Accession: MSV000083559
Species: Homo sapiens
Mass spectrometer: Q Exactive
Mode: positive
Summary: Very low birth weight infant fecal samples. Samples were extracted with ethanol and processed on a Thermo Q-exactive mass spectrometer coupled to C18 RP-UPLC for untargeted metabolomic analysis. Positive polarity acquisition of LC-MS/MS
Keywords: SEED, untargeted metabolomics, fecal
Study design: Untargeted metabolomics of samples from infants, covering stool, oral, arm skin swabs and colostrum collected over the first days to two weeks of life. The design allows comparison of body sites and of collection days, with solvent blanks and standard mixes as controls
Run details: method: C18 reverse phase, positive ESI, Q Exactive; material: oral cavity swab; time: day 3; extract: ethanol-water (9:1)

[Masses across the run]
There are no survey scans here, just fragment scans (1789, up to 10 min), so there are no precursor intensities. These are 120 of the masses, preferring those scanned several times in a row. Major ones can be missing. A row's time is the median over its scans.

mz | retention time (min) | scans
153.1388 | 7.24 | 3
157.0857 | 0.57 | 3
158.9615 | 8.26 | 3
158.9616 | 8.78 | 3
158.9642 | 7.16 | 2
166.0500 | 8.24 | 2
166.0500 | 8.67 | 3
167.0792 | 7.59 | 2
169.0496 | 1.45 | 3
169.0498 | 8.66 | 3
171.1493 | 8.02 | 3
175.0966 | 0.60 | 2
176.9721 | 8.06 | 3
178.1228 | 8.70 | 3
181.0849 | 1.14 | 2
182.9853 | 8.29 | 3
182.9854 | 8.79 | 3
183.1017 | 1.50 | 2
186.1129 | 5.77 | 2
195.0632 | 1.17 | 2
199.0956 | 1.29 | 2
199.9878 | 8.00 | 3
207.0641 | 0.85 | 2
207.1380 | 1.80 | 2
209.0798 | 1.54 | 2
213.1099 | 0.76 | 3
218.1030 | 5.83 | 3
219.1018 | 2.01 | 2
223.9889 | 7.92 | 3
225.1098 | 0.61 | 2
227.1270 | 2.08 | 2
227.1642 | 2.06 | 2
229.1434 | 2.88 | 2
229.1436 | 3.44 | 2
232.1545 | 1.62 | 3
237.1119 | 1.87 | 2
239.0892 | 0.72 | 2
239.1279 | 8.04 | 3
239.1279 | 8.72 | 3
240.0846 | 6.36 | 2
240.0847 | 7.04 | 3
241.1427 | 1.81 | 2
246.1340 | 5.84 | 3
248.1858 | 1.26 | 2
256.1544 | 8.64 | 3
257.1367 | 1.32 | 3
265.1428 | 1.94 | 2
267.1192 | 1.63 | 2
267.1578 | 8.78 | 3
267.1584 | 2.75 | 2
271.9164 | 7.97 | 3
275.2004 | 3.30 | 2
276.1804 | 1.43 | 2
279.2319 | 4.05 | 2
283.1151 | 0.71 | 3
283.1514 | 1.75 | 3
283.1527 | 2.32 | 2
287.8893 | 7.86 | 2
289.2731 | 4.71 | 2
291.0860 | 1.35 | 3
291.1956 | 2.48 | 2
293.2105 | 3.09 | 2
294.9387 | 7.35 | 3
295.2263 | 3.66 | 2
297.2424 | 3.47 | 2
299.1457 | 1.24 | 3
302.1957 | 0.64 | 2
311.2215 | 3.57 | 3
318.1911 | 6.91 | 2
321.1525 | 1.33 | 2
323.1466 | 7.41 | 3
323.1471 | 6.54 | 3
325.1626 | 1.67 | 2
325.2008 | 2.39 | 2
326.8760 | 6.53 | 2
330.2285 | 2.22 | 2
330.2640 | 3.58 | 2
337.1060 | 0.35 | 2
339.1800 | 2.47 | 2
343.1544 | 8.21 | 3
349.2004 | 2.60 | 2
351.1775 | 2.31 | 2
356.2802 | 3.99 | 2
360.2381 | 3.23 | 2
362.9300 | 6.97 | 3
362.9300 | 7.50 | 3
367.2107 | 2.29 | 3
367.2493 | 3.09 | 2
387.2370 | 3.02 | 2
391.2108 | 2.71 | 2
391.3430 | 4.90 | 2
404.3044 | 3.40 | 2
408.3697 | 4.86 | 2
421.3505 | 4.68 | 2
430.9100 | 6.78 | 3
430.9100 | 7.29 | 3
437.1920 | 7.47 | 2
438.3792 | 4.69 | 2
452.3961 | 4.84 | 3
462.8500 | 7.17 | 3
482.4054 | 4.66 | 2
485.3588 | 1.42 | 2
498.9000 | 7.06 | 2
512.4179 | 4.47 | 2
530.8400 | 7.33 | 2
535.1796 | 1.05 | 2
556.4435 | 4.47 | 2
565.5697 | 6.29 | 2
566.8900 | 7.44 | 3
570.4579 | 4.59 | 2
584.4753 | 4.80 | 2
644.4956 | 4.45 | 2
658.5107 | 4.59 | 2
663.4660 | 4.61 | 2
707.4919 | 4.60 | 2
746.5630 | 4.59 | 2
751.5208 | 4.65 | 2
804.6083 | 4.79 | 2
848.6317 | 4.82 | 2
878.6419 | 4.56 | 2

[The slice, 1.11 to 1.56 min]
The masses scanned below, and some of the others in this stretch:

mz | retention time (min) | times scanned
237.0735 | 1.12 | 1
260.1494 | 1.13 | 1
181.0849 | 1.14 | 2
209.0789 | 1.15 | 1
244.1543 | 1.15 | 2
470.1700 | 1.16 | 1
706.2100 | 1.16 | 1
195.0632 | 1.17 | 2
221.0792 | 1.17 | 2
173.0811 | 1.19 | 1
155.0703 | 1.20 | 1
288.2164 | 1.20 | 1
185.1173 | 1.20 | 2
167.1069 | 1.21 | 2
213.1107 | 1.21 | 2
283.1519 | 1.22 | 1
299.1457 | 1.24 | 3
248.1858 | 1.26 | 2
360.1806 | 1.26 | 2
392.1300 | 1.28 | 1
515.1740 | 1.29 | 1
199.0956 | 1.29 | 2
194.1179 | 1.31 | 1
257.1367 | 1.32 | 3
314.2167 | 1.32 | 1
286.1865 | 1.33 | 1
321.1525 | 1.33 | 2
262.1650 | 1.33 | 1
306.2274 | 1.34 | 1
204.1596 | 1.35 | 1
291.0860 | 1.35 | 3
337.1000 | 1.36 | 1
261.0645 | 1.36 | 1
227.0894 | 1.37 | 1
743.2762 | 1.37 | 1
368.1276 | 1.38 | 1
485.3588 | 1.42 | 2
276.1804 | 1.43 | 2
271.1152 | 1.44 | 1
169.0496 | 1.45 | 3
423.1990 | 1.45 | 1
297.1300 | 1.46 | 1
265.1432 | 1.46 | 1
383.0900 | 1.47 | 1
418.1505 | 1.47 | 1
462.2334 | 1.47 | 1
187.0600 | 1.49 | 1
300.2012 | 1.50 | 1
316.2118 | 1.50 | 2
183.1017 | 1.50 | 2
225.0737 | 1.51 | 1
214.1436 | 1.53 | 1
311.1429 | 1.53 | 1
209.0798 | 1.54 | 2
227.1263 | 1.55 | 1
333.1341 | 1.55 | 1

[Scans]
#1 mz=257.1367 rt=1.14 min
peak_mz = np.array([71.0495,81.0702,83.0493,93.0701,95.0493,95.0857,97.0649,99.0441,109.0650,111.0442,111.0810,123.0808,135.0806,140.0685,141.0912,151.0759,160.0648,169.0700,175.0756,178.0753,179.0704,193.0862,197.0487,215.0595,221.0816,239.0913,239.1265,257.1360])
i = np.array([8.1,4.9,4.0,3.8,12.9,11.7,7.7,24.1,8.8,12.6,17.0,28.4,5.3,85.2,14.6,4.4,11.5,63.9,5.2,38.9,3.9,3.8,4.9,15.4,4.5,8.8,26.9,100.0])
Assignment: Mass differences fit H2O to 239.1265. Low-mass fragments fit 109.0650 C7H9O+, 95.0857 C7H11+, 81.0702 C6H9+, 71.0495 C4H7O+. Formula: undetermined. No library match.

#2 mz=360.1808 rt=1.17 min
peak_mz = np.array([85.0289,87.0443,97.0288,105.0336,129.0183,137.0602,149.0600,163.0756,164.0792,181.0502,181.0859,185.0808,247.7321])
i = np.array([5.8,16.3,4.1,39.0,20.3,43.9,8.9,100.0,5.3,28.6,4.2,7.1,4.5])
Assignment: C20H26NO5+; most likely C20H22O5 as [M+NH4]+. No structure assigned.
Annotated peaks:
  m/z 85.0289 C4H5O2+
  m/z 87.0443 C4H7O2+
  m/z 97.0288 C5H5O2+
  m/z 105.0336 C7H5O+
  m/z 129.0183 C5H5O4+
  m/z 137.0602 C8H9O2+
  m/z 149.0600 C9H9O2+
  m/z 163.0756 C10H11O2+
  m/z 181.0502 C9H9O4+
  m/z 181.0859 C10H13O3+
  m/z 185.0808 C9H13O4+

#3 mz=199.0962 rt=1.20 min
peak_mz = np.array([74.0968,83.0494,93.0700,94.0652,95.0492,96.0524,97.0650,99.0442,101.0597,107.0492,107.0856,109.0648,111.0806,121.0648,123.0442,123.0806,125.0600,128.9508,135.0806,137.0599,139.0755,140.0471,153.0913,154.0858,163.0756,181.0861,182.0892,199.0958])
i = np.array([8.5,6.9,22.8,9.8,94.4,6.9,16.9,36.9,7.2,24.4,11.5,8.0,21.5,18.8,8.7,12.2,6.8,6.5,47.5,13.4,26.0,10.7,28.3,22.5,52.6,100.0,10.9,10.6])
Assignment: Composition C10H15O4+; not identified further.
Annotated peaks:
  m/z 83.0494 C5H7O+
  m/z 93.0700 C7H9+
  m/z 95.0492 C6H7O+
  m/z 97.0650 C6H9O+
  m/z 99.0442 C5H7O2+
  m/z 101.0597 C5H9O2+
  m/z 107.0492 C7H7O+
  m/z 107.0856 C8H11+
  m/z 109.0648 C7H9O+
  m/z 111.0806 C7H11O+
  m/z 121.0648 C8H9O+
  m/z 123.0442 C7H7O2+
  m/z 125.0600 C7H9O2+
  m/z 135.0806 C9H11O+
  m/z 137.0599 C8H9O2+
  m/z 139.0755 C8H11O2+
  m/z 140.0471 C7H8O3+•
  m/z 153.0913 C9H13O2+
  m/z 163.0756 C10H11O2+
  m/z 181.0861 C10H13O3+
  m/z 199.0958 C10H15O4+ precursor

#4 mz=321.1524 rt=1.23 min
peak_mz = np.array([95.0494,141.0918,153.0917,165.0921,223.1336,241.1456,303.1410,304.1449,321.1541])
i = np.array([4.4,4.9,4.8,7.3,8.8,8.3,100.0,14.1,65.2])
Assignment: Mass differences fit H2O to 303.1410. Low-mass fragments fit 165.0921 C10H13O2+. Formula candidates: C18H25O3S+, score 0.27. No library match.

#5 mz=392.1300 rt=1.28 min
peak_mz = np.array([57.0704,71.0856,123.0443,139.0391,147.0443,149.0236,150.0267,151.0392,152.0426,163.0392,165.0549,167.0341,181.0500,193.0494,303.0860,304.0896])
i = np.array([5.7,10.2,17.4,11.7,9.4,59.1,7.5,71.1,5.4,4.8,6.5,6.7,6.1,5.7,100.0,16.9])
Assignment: Low-mass fragments fit 123.0443 C7H7O2+, 71.0856 C5H11+, 57.0704 C4H9+. Formula candidates: C14H22N3O10+, score 0.31. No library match.

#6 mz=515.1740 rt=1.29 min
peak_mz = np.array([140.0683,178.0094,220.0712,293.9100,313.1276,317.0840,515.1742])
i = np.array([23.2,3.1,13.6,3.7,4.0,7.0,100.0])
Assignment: Best ion formula, uncertain: C21H32NaO13+. A better scan would help confirm this.
Annotated peaks:
  m/z 220.0712 C10H13NaO4+•
  m/z 317.0840 C11H18NaO9+
  m/z 515.1742 C21H32NaO13+ precursor

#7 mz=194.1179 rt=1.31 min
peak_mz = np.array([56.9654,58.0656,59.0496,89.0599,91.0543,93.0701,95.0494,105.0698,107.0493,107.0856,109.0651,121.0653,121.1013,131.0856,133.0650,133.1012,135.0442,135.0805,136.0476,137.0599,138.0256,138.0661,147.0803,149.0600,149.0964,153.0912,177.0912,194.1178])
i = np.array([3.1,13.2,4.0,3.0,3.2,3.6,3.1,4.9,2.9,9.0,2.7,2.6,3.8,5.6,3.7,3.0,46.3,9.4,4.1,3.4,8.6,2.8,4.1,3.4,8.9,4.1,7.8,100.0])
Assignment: Composition C11H16NO2+; not identified further.
Annotated peaks:
  m/z 59.0496 C3H7O+
  m/z 91.0543 C7H7+
  m/z 93.0701 C7H9+
  m/z 95.0494 C6H7O+
  m/z 105.0698 C8H9+
  m/z 107.0493 C7H7O+
  m/z 107.0856 C8H11+
  m/z 109.0651 C7H9O+
  m/z 121.0653 C8H9O+
  m/z 121.1013 C9H13+
  m/z 131.0856 C10H11+
  m/z 133.0650 C9H9O+
  m/z 133.1012 C10H13+
  m/z 135.0442 C8H7O2+
  m/z 135.0805 C9H11O+
  m/z 137.0599 C8H9O2+
  m/z 147.0803 C10H11O+
  m/z 149.0600 C9H9O2+
  m/z 149.0964 C10H13O+
  m/z 153.0912 C9H13O2+
  m/z 177.0912 C11H13O2+
  m/z 194.1178 C11H16NO2+ precursor

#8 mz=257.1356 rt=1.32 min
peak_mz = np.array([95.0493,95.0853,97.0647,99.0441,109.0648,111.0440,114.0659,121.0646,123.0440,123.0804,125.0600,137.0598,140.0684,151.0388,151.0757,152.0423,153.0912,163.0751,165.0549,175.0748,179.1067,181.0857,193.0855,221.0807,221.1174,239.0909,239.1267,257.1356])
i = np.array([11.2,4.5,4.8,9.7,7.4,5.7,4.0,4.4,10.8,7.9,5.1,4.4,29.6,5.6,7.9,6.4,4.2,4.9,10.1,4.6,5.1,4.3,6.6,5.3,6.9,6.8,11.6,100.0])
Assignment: Low-mass fragments fit 114.0659 C4H8N3O+, 95.0853 C7H11+. Formula: undetermined. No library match.

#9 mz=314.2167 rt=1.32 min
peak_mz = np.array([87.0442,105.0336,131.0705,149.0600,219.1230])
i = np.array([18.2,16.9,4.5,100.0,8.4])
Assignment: Best ion formula, uncertain: C13H32NO7+. This spectrum alone may not be enough to confirm it.
Annotated peaks:
  m/z 87.0442 C4H7O2+
  m/z 105.0336 C7H5O+
  m/z 131.0705 C6H11O3+
  m/z 149.0600 C9H9O2+
  m/z 219.1230 C10H19O5+

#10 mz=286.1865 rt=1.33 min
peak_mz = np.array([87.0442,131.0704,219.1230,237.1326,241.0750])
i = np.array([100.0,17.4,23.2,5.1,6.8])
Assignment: Best ion formula, uncertain: C11H28NO7+.
Annotated peaks:
  m/z 87.0442 C4H7O2+
  m/z 131.0704 C6H11O3+
  m/z 219.1230 C10H19O5+
  m/z 237.1326 C10H21O6+
Chance of each structure for C11H24O7 [M+NH4]+:
  COC(O)COCCOCCOCCOCCO 0.15
  not listed 0.85

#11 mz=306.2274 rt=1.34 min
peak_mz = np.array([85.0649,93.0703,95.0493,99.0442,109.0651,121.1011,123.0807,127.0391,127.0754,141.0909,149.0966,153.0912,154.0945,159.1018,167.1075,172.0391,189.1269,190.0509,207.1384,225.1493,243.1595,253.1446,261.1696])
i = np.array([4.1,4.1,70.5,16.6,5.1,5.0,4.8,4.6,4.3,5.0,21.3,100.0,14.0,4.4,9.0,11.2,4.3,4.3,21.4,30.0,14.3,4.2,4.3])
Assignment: Best ion formula, uncertain: C15H32NO5+.
Annotated peaks:
  m/z 85.0649 C5H9O+
  m/z 93.0703 C7H9+
  m/z 95.0493 C6H7O+
  m/z 99.0442 C5H7O2+
  m/z 109.0651 C7H9O+
  m/z 121.1011 C9H13+
  m/z 127.0391 C6H7O3+
  m/z 127.0754 C7H11O2+
  m/z 141.0909 C8H13O2+
  m/z 149.0966 C10H13O+
  m/z 153.0912 C9H13O2+
  m/z 159.1018 C8H15O3+
  m/z 167.1075 C10H15O2+
  m/z 189.1269 C13H17O+
  m/z 207.1384 C13H19O2+
  m/z 225.1493 C13H21O3+
  m/z 243.1595 C13H23O4+
  m/z 261.1696 C13H25O5+

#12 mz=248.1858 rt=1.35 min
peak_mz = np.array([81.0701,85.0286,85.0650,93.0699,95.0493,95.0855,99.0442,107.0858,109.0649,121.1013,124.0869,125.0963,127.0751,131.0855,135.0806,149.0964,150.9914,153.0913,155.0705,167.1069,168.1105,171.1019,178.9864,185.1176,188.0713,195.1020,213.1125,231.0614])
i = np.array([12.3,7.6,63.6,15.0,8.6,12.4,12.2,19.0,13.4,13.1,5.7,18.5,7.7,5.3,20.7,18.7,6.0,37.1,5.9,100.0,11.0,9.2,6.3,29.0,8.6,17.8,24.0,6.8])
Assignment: C12H26NO4+; most likely C12H22O4 as [M+NH4]+. No structure assigned.
Annotated peaks:
  m/z 81.0701 C6H9+
  m/z 85.0286 C4H5O2+
  m/z 85.0650 C5H9O+
  m/z 93.0699 C7H9+
  m/z 95.0493 C6H7O+
  m/z 95.0855 C7H11+
  m/z 99.0442 C5H7O2+
  m/z 107.0858 C8H11+
  m/z 109.0649 C7H9O+
  m/z 121.1013 C9H13+
  m/z 125.0963 C8H13O+
  m/z 127.0751 C7H11O2+
  m/z 131.0855 C10H11+
  m/z 135.0806 C9H11O+
  m/z 149.0964 C10H13O+
  m/z 153.0913 C9H13O2+
  m/z 167.1069 C10H15O2+
  m/z 171.1019 C9H15O3+
  m/z 185.1176 C10H17O3+

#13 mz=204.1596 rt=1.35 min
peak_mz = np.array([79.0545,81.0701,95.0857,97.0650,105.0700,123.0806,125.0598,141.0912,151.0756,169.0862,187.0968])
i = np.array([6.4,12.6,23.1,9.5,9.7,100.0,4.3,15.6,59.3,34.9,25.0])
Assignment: C10H22NO3+; most likely C10H18O3 as [M+NH4]+. No structure assigned.
Annotated peaks:
  m/z 79.0545 C6H7+
  m/z 81.0701 C6H9+
  m/z 95.0857 C7H11+
  m/z 97.0650 C6H9O+
  m/z 105.0700 C8H9+
  m/z 141.0912 C8H13O2+

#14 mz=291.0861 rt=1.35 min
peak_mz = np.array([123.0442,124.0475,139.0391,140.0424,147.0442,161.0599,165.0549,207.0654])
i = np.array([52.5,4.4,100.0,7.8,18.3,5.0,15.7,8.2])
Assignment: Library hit: epicatechin; C15H14O6; [M+H]+; Oc1cc(O)c2c(c1)OC(c1ccc(O)c(O)c1)C(O)C2. The spectrum does not separate it from 3`,4,4`,5,7-Pentahydroxyflavan (Oc1cc(O)c2c(c1)OC(c1ccc(O)c(O)c1)CC2O). Belongs to Flavonoids.
Annotated peaks:
  m/z 123.0442 C7H7O2+
  m/z 139.0391 C7H7O3+
  m/z 147.0442 C9H7O2+
  m/z 161.0599 C10H9O2+
  m/z 165.0549 C9H9O3+
  m/z 207.0654 C11H11O4+

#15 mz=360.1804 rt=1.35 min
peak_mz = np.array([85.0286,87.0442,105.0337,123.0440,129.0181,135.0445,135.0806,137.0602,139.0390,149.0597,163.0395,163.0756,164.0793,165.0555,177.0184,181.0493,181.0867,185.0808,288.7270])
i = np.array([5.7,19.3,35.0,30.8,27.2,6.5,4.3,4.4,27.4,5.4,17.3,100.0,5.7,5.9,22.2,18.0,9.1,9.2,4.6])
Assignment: C20H26NO5+; most likely C20H22O5 as [M+NH4]+. No structure assigned.
Annotated peaks:
  m/z 85.0286 C4H5O2+
  m/z 87.0442 C4H7O2+
  m/z 105.0337 C7H5O+
  m/z 123.0440 C7H7O2+
  m/z 129.0181 C5H5O4+
  m/z 135.0445 C8H7O2+
  m/z 135.0806 C9H11O+
  m/z 137.0602 C8H9O2+
  m/z 139.0390 C7H7O3+
  m/z 149.0597 C9H9O2+
  m/z 163.0395 C9H7O3+
  m/z 163.0756 C10H11O2+
  m/z 165.0555 C9H9O3+
  m/z 177.0184 C9H5O4+
  m/z 181.0493 C9H9O4+
  m/z 181.0867 C10H13O3+
  m/z 185.0808 C9H13O4+

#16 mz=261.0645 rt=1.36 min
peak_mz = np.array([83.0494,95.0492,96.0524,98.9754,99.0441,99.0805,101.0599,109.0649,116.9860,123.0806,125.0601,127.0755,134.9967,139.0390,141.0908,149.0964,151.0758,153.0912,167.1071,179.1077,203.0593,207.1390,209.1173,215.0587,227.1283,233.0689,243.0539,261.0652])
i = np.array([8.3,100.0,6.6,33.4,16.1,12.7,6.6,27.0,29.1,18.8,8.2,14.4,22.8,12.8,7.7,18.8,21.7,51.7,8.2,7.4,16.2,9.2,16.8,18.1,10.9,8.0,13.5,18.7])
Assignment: Probably not a sample metabolite as such: calcium adduct ion, CaC9H17O6+.

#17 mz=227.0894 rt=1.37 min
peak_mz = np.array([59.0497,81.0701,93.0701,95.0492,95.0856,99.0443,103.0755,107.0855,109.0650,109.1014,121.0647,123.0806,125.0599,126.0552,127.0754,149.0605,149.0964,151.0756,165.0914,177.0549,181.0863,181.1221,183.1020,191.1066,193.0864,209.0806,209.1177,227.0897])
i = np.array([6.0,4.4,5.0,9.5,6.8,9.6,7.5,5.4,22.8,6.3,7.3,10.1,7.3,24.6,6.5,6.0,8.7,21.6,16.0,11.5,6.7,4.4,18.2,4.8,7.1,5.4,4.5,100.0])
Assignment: C9H16NaO5+; most likely C9H16O5 as [M+Na]+. No structure assigned. Another ion of the same compound would help confirm this.
Annotated peaks:
  m/z 59.0497 C3H7O+
  m/z 81.0701 C6H9+
  m/z 93.0701 C7H9+
  m/z 95.0492 C6H7O+
  m/z 95.0856 C7H11+
  m/z 99.0443 C5H7O2+
  m/z 103.0755 C5H11O2+
  m/z 107.0855 C8H11+
  m/z 109.0650 C7H9O+
  m/z 109.1014 C8H13+
  m/z 121.0647 C8H9O+
  m/z 125.0599 C7H9O2+
  m/z 127.0754 C7H11O2+
  m/z 149.0605 C9H9O2+
  m/z 151.0756 C9H11O2+
  m/z 227.0897 C9H16NaO5+ precursor

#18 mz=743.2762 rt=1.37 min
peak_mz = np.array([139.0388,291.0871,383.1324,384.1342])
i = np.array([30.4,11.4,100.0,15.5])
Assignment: Formula candidates: C34H47O18+, score 0.85. The first would be C34H46O18 as [M+H]+. Assuming C34H47O18+: peaks explained: 383.1324 C18H23O9+, 291.0871 C15H15O6+, 139.0388 C7H7O3+. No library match.

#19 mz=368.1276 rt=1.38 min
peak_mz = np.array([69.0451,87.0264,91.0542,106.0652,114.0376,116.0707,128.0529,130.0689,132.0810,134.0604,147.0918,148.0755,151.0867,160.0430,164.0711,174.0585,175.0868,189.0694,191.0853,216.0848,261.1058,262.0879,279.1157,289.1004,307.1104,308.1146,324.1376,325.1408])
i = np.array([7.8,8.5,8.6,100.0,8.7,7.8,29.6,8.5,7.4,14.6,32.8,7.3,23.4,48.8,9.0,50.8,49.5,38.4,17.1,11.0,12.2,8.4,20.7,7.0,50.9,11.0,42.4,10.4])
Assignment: [M+H]+ of C16H21N3O5S; a weak lead is CC1(C)SC(C(NC(=O)C(N)c2ccccc2)C(=O)O)NC1C(=O)O or something close to it. Class: Carboxylic acids and derivatives.
Annotated peaks:
  m/z 69.0451 C3H5N2+
  m/z 87.0264 C4H7S+
  m/z 91.0542 C7H7+
  m/z 106.0652 C7H8N+
  m/z 114.0376 C5H8NS+
  m/z 116.0707 C5H10NO2+
  m/z 128.0529 C6H10NS+
  m/z 130.0689 C6H12NS+
  m/z 132.0810 C9H10N+
  m/z 134.0604 C8H8NO+
  m/z 147.0918 C9H11N2+
  m/z 148.0755 C9H10NO+
  m/z 151.0867 C8H11N2O+
  m/z 160.0430 C6H10NO2S+
  m/z 164.0711 C9H10NO2+
  m/z 174.0585 C7H12NO2S+
  m/z 175.0868 C10H11N2O+
  m/z 216.0848 C13H14NS+
  m/z 261.1058 C14H17N2OS+
  m/z 279.1157 C14H19N2O2S+
  m/z 289.1004 C15H17N2O2S+
  m/z 307.1104 C15H19N2O3S+
  m/z 324.1376 C15H22N3O3S+

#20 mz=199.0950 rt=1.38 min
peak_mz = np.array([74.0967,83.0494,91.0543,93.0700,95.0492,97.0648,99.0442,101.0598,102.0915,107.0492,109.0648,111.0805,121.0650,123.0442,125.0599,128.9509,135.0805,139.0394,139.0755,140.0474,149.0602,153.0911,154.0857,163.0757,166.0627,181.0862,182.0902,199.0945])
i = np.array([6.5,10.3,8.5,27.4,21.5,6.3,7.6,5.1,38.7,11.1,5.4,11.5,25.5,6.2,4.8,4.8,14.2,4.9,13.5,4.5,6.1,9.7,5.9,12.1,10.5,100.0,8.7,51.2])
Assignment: Low-mass fragments fit 93.0700 C7H9+, 91.0543 C7H7+, 83.0494 C5H7O+. Formula: undetermined. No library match.

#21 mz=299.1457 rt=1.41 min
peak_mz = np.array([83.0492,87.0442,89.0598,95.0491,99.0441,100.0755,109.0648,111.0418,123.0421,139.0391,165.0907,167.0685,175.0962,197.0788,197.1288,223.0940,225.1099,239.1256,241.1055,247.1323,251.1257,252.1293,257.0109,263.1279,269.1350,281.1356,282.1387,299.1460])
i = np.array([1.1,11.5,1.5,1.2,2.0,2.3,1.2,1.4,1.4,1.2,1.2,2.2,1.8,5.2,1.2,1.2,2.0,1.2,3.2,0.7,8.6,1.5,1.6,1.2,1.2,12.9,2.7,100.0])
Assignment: C13H24NaO6+; most likely C13H24O6 as [M+Na]+. No structure assigned. A better scan would help confirm this.
Annotated peaks:
  m/z 83.0492 C5H7O+
  m/z 87.0442 C4H7O2+
  m/z 89.0598 C4H9O2+
  m/z 95.0491 C6H7O+
  m/z 99.0441 C5H7O2+
  m/z 109.0648 C7H9O+
  m/z 111.0418 C4H8NaO2+
  m/z 123.0421 C5H8NaO2+
  m/z 139.0391 C7H7O3+
  m/z 165.0907 C10H13O2+
  m/z 167.0685 C7H12NaO3+
  m/z 175.0962 C8H15O4+
  m/z 197.0788 C8H14NaO4+
  m/z 223.0940 C10H16NaO4+
  m/z 225.1099 C10H18NaO4+
  m/z 239.1256 C11H20NaO4+
  m/z 241.1055 C10H18NaO5+
  m/z 251.1257 C12H20NaO4+
  m/z 269.1350 C12H22NaO5+
  m/z 281.1356 C13H22NaO5+
  m/z 299.1460 C13H24NaO6+ precursor

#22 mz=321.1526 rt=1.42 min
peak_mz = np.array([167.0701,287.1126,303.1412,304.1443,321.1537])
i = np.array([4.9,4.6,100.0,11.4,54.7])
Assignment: Mass differences fit H2O to 303.1412. Formula candidates: C12H26NaO8+, score 0.25; C18H25O3S+, score 0.12. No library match.

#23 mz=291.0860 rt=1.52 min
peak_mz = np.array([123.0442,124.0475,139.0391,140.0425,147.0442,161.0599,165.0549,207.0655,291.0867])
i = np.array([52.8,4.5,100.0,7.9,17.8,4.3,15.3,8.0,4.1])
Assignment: Neutral formula C15H14O6 ([M+H]+); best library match epicatechin, SMILES c1c(C2Oc3cc(O)cc(O)c3CC2O)ccc(O)c1O. Alternative with the same formula: 3`,4,4`,5,7-Pentahydroxyflavan (Oc1cc(O)c2c(c1)OC(c1ccc(O)c(O)c1)CC2O). Compound class: Flavonoids.
Annotated peaks:
  m/z 123.0442 C7H7O2+
  m/z 139.0391 C7H7O3+
  m/z 147.0442 C9H7O2+
  m/z 161.0599 C10H9O2+
  m/z 165.0549 C9H9O3+
  m/z 207.0655 C11H11O4+
  m/z 291.0867 C15H15O6+ precursor

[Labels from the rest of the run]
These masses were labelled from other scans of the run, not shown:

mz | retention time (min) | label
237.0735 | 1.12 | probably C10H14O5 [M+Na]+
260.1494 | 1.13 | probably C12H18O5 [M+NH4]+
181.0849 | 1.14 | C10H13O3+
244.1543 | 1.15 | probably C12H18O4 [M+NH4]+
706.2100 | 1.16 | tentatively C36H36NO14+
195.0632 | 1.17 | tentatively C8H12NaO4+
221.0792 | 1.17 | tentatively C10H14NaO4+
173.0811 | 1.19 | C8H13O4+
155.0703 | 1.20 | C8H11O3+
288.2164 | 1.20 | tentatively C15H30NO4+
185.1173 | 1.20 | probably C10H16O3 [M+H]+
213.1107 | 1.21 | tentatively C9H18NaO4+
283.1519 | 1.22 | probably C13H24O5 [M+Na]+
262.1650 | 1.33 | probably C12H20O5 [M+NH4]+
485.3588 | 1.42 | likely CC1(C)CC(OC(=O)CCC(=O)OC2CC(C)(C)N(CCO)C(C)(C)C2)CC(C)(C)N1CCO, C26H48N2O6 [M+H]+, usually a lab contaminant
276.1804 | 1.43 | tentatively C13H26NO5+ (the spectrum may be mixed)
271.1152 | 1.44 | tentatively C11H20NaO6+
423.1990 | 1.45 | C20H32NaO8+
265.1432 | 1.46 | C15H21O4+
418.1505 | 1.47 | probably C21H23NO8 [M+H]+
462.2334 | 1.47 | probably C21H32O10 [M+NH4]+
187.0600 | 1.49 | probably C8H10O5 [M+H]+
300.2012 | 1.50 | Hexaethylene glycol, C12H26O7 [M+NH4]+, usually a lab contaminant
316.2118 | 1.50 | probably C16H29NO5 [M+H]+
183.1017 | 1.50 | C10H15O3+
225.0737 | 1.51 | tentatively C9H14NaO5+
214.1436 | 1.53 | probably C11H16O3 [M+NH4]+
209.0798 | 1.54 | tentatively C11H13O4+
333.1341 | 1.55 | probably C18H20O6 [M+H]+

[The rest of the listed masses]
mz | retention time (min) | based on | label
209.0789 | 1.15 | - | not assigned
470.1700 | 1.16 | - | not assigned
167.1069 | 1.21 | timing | probably [M+H-H2O]+ of the molecule that gives 185.1173 (C10H16O3)
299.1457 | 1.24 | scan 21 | probably C13H24O6 [M+Na]+
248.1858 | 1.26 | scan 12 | probably C12H22O4 [M+NH4]+
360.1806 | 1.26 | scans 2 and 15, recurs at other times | probably C20H22O5 [M+NH4]+ (perhaps background, or a peak's tail)
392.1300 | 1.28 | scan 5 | not assigned
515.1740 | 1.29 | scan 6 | tentatively C21H32NaO13+
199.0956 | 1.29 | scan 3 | C10H15O4+
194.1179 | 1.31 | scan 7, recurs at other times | C11H16NO2+ (perhaps background, or a peak's tail)
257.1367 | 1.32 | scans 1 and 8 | not assigned
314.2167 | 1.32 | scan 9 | tentatively C13H32NO7+
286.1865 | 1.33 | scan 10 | tentatively C11H28NO7+
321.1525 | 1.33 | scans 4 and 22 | not assigned
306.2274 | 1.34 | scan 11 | tentatively C15H32NO5+
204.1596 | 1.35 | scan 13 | probably C10H18O3 [M+NH4]+
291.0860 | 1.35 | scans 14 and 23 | putatively epicatechin or an isomer, C15H14O6 [M+H]+
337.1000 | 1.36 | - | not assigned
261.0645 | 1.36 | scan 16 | probably a calcium adduct ion
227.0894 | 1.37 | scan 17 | probably C9H16O5 [M+Na]+
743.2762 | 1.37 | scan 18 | not assigned
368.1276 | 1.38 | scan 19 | tentatively CC1(C)SC(C(NC(=O)C(N)c2ccccc2)C(=O)O)NC1C(=O)O or an isomer, C16H21N3O5S [M+H]+
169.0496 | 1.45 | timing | probably [M+H-H2O]+ of the molecule that gives 187.0600 (C8H10O5)
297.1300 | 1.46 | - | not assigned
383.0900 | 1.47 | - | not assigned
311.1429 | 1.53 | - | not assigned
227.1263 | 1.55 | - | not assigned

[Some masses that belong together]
- At 1.20 min, 2 masses probably come from one molecule, C10H16O3: 185.1173 [M+H]+ and 167.1069 [M+H-H2O]+.
- At 1.49 min, 2 masses probably come from one molecule, C8H10O5: 187.0600 [M+H]+ and 169.0496 [M+H-H2O]+.